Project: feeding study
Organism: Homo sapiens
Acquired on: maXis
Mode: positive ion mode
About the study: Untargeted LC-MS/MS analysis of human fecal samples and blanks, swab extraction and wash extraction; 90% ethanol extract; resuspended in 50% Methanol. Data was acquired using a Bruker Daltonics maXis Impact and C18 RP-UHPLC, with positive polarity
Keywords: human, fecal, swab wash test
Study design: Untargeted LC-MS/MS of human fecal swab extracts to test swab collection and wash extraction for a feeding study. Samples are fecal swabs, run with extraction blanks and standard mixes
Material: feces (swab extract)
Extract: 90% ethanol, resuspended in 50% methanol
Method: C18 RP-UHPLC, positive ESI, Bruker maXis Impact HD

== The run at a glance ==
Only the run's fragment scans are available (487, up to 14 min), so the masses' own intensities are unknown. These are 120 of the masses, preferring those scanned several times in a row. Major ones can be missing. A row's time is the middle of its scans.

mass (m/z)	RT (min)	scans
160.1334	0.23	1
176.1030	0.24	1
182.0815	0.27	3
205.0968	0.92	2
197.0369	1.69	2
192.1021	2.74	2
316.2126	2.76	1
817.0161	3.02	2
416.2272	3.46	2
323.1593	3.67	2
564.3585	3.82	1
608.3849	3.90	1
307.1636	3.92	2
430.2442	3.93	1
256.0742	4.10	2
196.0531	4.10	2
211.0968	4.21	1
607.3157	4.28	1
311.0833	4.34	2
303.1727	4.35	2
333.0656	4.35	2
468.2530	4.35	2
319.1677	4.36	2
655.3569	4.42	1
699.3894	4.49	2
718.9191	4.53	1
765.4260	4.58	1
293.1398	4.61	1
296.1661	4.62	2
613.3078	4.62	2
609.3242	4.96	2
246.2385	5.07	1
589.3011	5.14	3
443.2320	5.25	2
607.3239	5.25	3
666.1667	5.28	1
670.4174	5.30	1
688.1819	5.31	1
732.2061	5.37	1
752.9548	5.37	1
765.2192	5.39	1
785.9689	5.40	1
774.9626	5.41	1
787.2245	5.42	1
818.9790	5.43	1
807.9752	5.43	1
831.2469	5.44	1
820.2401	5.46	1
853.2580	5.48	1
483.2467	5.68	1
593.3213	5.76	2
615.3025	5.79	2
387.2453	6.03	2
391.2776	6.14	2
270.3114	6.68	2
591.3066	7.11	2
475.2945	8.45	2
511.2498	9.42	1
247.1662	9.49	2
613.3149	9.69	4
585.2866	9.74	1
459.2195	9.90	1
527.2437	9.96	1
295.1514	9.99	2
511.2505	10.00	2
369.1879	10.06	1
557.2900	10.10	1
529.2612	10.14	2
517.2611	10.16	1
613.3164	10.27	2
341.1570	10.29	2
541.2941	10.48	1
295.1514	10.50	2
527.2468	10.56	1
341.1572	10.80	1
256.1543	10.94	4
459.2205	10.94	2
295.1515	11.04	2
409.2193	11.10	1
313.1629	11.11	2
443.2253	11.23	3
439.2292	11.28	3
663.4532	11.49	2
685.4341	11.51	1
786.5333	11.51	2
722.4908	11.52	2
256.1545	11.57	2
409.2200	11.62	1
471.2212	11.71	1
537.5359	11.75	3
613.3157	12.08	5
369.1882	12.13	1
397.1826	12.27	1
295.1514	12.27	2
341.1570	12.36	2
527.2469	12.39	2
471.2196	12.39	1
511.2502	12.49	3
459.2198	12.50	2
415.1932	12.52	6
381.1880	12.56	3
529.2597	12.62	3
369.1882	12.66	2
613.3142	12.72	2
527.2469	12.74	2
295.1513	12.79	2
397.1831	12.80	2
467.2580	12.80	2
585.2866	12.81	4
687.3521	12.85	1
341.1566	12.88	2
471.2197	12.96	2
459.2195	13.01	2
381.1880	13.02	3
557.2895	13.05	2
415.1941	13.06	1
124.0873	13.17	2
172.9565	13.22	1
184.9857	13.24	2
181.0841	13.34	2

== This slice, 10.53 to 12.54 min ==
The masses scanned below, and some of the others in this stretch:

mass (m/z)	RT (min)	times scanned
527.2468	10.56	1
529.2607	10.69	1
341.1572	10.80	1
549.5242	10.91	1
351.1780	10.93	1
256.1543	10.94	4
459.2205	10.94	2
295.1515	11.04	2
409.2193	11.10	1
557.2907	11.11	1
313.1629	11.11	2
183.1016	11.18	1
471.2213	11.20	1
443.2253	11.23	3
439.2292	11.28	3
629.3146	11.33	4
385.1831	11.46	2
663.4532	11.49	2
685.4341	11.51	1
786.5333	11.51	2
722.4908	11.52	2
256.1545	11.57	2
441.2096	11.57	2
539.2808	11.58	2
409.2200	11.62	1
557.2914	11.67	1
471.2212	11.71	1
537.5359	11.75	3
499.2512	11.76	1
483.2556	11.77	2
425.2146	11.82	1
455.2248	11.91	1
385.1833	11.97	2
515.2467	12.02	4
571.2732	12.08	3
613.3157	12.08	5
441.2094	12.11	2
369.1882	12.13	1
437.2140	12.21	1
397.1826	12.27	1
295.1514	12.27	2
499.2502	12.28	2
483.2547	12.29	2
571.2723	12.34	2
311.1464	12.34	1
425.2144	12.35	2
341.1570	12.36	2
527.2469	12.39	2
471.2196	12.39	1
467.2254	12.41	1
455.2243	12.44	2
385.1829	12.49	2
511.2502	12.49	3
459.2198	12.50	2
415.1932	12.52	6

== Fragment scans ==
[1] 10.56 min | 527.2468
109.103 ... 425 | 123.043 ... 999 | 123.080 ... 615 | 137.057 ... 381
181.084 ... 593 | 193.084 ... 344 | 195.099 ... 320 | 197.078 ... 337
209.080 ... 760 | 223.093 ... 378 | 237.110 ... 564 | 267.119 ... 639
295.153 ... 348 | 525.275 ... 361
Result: Ion formula probably C24H40NaO11+. The call may need more than this one scan.
Assigned peaks:
  109.103 = C8H13+

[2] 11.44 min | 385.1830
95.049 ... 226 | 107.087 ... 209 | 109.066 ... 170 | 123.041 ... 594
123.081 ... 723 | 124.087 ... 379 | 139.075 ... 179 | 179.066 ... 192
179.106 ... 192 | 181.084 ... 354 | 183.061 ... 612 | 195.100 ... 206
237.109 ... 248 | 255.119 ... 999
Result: By mass alone: 107.087 C8H11+. Formula: undetermined. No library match.

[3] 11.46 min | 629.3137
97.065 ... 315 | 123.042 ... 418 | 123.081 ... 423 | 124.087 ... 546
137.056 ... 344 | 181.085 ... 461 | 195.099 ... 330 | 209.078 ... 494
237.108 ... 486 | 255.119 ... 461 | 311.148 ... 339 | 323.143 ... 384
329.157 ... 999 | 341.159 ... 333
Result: Ranked ion formulas (unconfirmed): C29H50NaO13+, score 0.12. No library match.

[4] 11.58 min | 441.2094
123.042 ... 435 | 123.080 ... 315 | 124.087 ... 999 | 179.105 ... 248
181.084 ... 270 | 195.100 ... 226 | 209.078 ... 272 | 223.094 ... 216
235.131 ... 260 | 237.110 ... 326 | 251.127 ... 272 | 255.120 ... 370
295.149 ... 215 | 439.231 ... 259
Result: Ranked ion formulas (unconfirmed): C20H34NaO9+, score 0.12. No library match.

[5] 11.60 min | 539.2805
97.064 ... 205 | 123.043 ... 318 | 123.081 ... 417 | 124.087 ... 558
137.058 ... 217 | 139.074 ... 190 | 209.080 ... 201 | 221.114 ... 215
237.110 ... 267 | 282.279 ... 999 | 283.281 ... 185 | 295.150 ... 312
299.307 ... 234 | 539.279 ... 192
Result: Formula: undetermined. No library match.

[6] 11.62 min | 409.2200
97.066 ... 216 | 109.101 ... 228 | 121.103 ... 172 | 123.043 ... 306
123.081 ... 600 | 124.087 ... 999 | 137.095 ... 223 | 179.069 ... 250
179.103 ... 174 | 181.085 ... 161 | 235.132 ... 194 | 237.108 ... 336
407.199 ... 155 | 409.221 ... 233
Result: Ion formula probably C20H34NaO7+. The call may need more than this one scan.
Assigned peaks:
  97.066 = C6H9O+
  109.101 = C8H13+
  121.103 = C9H13+
  137.095 = C9H13O+
  179.103 = C9H16NaO2+
  409.221 = C20H34NaO7+ precursor

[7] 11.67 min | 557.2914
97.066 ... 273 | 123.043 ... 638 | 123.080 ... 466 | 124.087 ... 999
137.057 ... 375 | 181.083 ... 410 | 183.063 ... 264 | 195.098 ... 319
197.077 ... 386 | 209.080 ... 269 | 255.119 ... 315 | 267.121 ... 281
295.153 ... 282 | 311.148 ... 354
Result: Ranked ion formulas (unconfirmed): C26H46NaO11+, score 0.10. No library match.

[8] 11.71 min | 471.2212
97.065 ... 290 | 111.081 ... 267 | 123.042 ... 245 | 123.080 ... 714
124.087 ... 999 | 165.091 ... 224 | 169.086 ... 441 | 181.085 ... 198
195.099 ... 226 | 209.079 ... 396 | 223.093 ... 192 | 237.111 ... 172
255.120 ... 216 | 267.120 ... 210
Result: Ranked ion formulas (unconfirmed): C21H36NaO10+, score 0.12. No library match.

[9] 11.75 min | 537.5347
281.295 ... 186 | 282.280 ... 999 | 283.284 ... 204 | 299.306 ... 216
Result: [M+H]+ of C34H68N2O2; a weak lead is N-[2-(hexadecanoylamino)ethyl]hexadecanamide, CCCCCCCCCCCCCCCC(=O)NCCNC(=O)CCCCCCCCCCCCCCC or something close to it. Class: Fatty Acyls.
Assigned peaks:
  281.295 = C18H37N2+
  282.280 = C18H36NO+
  299.306 = C18H39N2O+

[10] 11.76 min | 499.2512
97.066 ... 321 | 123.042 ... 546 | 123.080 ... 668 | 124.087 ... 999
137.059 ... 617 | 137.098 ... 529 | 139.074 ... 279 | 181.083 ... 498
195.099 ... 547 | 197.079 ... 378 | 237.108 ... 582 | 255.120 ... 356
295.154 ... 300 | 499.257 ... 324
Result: Ion formula probably C23H40NaO10+.
Assigned peaks:
  97.066 = C6H9O+
  499.257 = C23H40NaO10+ precursor

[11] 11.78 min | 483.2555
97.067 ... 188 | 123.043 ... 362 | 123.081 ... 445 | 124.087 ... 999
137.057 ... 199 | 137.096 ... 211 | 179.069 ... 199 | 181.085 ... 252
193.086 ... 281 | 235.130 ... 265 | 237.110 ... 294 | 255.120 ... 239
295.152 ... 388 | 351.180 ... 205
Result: Ranked ion formulas (unconfirmed): C20H39N2O11+, score 0.14. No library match.

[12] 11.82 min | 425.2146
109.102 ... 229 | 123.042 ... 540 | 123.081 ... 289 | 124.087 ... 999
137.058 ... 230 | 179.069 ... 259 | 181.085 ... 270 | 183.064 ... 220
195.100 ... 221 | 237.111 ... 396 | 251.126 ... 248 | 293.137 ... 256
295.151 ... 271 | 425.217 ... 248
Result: Ion C20H34NaO8+, likely [M+Na]+ of C20H34O8; structure open. This scan alone may not settle the call.
Assigned peaks:
  109.102 = C8H13+
  293.137 = C14H22NaO5+ (loss of C6H12O3)
  425.217 = C20H34NaO8+ precursor

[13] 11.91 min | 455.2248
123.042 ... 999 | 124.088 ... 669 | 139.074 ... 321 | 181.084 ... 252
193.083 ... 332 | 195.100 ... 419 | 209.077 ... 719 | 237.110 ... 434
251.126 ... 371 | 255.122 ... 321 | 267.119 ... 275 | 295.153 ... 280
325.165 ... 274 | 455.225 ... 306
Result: Ion formula probably C21H36NaO9+. The call may need more than this one scan.

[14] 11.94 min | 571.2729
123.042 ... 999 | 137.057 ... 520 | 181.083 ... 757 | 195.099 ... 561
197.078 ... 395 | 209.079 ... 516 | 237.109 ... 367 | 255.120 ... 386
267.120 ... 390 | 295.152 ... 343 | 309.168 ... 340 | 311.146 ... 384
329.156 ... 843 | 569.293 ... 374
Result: Ranked ion formulas (unconfirmed): C26H44NaO12+, score 0.10. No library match.

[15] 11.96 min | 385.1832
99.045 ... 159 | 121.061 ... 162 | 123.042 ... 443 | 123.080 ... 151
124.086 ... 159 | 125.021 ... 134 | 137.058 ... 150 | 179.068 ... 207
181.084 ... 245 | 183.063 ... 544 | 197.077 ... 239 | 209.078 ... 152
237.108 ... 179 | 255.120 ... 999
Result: Ion formula probably C17H30NaO8+.
Assigned peaks:
  99.045 = C5H7O2+
  121.061 = C6H10NaO+
  125.021 = C4H6NaO3+

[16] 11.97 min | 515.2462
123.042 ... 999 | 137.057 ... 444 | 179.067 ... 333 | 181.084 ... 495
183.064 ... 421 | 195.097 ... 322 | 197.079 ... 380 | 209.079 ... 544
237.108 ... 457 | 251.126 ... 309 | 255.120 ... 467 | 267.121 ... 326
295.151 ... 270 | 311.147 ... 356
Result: Ion formula probably C21H35N6O9+. The call may need more than this one scan.

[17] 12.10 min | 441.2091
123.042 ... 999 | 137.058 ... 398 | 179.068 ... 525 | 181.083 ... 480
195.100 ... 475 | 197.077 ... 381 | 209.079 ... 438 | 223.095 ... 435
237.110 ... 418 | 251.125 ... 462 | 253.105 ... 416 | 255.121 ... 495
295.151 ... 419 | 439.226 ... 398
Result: Formula: undetermined. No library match.

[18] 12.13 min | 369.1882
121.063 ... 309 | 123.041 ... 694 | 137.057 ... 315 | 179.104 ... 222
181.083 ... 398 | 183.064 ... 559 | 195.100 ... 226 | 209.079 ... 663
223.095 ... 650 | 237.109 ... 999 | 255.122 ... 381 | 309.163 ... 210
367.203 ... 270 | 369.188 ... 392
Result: Ion C17H30NaO7+, likely [M+Na]+ of C17H30O7; structure open. This scan alone may not settle the call.
Assigned peaks:
  179.104 = C9H16NaO2+ (loss of C8H14O5)
  369.188 = C17H30NaO7+ precursor

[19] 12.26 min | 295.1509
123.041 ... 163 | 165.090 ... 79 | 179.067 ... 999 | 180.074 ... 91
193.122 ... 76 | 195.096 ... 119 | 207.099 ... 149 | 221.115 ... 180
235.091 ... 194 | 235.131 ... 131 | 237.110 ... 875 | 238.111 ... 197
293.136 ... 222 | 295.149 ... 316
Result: Ion formula probably C14H24NaO5+.
Assigned peaks:
  207.099 = C10H16NaO3+ (loss of C4H8O2)
  221.115 = C11H18NaO3+ (loss of C3H6O2)
Chance of each structure for C14H24O5 [M+Na]+:
  1,2-bis[(4S)-2,2-dimethyl-1,3-dioxolan-4-yl]but-3-en-2-ol, C=CC(O)(CC1COC(C)(C)O1)C1COC(C)(C)O1 (16%)
  other (84%)

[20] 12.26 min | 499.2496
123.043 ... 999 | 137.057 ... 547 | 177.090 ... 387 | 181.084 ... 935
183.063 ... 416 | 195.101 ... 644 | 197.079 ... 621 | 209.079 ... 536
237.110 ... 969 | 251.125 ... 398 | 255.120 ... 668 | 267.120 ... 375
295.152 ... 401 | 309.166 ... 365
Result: Ranked ion formulas (unconfirmed): C23H40NaO10+, score 0.09. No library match.

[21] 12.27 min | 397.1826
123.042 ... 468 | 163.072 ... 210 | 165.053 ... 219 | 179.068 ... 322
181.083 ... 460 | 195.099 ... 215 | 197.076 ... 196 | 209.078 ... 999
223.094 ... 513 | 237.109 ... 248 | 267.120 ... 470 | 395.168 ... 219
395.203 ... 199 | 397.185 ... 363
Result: Ion C18H30NaO8+, likely [M+Na]+ of C18H30O8; structure open. This scan alone may not settle the call.
Assigned peaks:
  163.072 = C8H12NaO2+
  397.185 = C18H30NaO8+ precursor

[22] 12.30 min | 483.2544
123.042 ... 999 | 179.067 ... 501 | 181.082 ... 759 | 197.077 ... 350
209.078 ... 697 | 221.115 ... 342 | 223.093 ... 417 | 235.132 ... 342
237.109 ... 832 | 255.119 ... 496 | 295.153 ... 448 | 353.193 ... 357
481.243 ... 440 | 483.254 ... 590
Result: Ranked ion formulas (unconfirmed): C23H40NaO9+, score 0.10. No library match.

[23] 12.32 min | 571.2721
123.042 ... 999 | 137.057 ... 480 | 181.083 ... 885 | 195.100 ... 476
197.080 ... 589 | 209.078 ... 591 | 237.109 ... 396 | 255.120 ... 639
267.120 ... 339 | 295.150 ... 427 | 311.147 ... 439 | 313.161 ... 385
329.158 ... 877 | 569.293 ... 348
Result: Ranked ion formulas (unconfirmed): C26H44NaO12+, score 0.10. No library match.

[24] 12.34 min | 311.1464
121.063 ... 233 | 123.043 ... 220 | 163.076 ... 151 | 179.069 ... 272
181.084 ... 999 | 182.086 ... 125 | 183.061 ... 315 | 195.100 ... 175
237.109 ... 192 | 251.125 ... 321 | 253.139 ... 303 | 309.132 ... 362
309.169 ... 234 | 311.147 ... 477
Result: Ion formula probably C14H24NaO6+. The call may need more than this one scan.
Assigned peaks:
  121.063 = C6H10NaO+ (loss of C8H14O5)
  163.076 = C10H11O2+
  251.125 = C12H20NaO4+ (loss of C2H4O2)
  253.139 = C12H22NaO4+ (loss of C2H2O2)
  311.147 = C14H24NaO6+ precursor

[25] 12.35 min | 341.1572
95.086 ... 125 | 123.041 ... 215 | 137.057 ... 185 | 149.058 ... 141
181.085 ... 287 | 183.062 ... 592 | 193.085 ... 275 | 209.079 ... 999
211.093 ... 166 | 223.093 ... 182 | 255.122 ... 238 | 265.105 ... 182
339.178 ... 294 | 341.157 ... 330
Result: Ion formula probably C15H26NaO7+. The call may need more than this one scan.
Assigned peaks:
  95.086 = C7H11+
  149.058 = C7H10NaO2+ (loss of C8H16O5)
  211.093 = C9H16NaO4+ (loss of C6H10O3)
  341.157 = C15H26NaO7+ precursor

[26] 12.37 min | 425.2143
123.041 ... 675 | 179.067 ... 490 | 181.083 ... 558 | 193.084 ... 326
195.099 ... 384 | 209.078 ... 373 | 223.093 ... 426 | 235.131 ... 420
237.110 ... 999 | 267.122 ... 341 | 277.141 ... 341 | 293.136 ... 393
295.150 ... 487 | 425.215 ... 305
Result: Ion C20H34NaO8+, likely [M+Na]+ of C20H34O8; structure open.
Assigned peaks:
  277.141 = C14H22NaO4+ (loss of C6H12O4)
  293.136 = C14H22NaO5+ (loss of C6H12O3)
  425.215 = C20H34NaO8+ precursor

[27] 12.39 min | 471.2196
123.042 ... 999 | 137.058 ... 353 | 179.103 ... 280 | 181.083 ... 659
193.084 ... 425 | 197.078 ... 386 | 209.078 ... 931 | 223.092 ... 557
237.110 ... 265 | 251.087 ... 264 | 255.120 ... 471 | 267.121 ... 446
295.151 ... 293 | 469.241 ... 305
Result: Ranked ion formulas (unconfirmed): C21H36NaO10+, score 0.13. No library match.

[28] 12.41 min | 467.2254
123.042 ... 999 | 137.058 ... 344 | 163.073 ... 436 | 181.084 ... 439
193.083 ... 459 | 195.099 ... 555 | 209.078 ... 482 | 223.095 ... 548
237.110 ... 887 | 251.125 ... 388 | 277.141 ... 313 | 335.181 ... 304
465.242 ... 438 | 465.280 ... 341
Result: Neutral losses: C5H8O4 to 335.181. Formula: undetermined. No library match.

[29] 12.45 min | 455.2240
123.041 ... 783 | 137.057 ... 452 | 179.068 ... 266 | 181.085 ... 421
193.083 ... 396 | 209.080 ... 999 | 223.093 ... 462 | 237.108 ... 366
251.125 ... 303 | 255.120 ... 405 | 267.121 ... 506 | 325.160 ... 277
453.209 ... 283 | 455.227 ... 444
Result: Ion C21H36NaO9+, likely [M+Na]+ of C21H36O9; structure open. This scan alone may not settle the call.
Assigned peaks:
  325.160 = C15H26NaO6+ (loss of C6H10O3)
  455.227 = C21H36NaO9+ precursor

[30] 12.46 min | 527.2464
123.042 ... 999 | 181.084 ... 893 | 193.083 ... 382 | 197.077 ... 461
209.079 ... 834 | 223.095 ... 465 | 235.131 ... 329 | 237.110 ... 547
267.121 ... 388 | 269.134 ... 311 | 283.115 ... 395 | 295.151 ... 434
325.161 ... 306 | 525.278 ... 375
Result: Ranked ion formulas (unconfirmed): C24H40NaO11+, score 0.10. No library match.

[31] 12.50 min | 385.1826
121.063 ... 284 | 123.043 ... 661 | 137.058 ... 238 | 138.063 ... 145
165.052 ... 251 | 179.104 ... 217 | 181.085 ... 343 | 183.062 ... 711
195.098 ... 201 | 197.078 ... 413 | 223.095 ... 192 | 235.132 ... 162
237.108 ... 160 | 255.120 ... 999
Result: Ion formula probably C17H30NaO8+.
Assigned peaks:
  121.063 = C6H10NaO+
  165.052 = C7H10NaO3+
  179.104 = C9H16NaO2+

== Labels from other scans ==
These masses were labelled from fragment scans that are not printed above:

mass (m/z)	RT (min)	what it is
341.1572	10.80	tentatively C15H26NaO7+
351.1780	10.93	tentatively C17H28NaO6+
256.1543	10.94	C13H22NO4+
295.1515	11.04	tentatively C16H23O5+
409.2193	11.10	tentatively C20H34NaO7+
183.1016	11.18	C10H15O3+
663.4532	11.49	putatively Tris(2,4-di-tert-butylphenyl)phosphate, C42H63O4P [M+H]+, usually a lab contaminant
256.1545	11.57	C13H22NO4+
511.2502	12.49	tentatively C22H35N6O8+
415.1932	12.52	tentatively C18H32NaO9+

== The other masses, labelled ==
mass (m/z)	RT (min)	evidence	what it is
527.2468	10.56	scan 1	tentatively C24H40NaO11+
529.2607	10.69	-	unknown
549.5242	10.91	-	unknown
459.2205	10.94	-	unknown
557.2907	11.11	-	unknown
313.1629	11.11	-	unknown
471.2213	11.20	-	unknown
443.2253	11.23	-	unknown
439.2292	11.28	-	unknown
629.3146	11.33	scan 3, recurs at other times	unknown (perhaps background, or a peak's tail)
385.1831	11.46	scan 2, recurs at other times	unknown (perhaps background, or a peak's tail)
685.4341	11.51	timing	probably [M+Na]+ of the molecule that gives 663.4532 (putatively Tris(2,4-di-tert-butylphenyl)phosphate), usually a lab contaminant
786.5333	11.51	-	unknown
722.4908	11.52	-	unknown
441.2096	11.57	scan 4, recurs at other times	unknown (perhaps background, or a peak's tail)
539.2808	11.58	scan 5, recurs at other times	unknown (perhaps background, or a peak's tail)
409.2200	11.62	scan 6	tentatively C20H34NaO7+
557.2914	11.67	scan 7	unknown
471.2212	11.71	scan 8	unknown
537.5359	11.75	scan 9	tentatively N-[2-(hexadecanoylamino)ethyl]hexadecanamide or an isomer, C34H68N2O2 [M+H]+, usually a lab contaminant
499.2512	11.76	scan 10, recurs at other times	tentatively C23H40NaO10+ (perhaps background, or a peak's tail)
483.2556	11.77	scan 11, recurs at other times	unknown (perhaps background, or a peak's tail)
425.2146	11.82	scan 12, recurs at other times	probably C20H34O8 [M+Na]+ (perhaps background, or a peak's tail)
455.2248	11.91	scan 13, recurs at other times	tentatively C21H36NaO9+ (perhaps background, or a peak's tail)
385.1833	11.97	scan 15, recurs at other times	tentatively C17H30NaO8+ (perhaps background, or a peak's tail)
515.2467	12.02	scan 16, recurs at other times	tentatively C21H35N6O9+ (perhaps background, or a peak's tail)
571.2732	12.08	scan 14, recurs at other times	unknown (perhaps background, or a peak's tail)
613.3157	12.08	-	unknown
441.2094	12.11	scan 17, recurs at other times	unknown (perhaps background, or a peak's tail)
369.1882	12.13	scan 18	probably C17H30O7 [M+Na]+
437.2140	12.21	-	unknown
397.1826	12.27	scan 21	probably C18H30O8 [M+Na]+
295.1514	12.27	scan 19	tentatively C14H24NaO5+
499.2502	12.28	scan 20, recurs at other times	unknown (perhaps background, or a peak's tail)
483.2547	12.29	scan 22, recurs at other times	unknown (perhaps background, or a peak's tail)
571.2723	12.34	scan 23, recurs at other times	unknown (perhaps background, or a peak's tail)
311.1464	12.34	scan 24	tentatively C14H24NaO6+
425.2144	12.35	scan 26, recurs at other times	probably C20H34O8 [M+Na]+ (perhaps background, or a peak's tail)
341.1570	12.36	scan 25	tentatively C15H26NaO7+
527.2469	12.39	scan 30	unknown
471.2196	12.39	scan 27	unknown
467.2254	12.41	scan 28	unknown
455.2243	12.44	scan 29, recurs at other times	probably C21H36O9 [M+Na]+ (perhaps background, or a peak's tail)
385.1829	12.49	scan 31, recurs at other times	tentatively C17H30NaO8+ (perhaps background, or a peak's tail)
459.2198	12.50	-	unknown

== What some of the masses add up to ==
- At 11.49 min, 2 masses probably come from one molecule, putatively Tris(2,4-di-tert-butylphenyl)phosphate (C42H63O4P), usually a lab contaminant: 663.4532 [M+H]+ and 685.4341 [M+Na]+.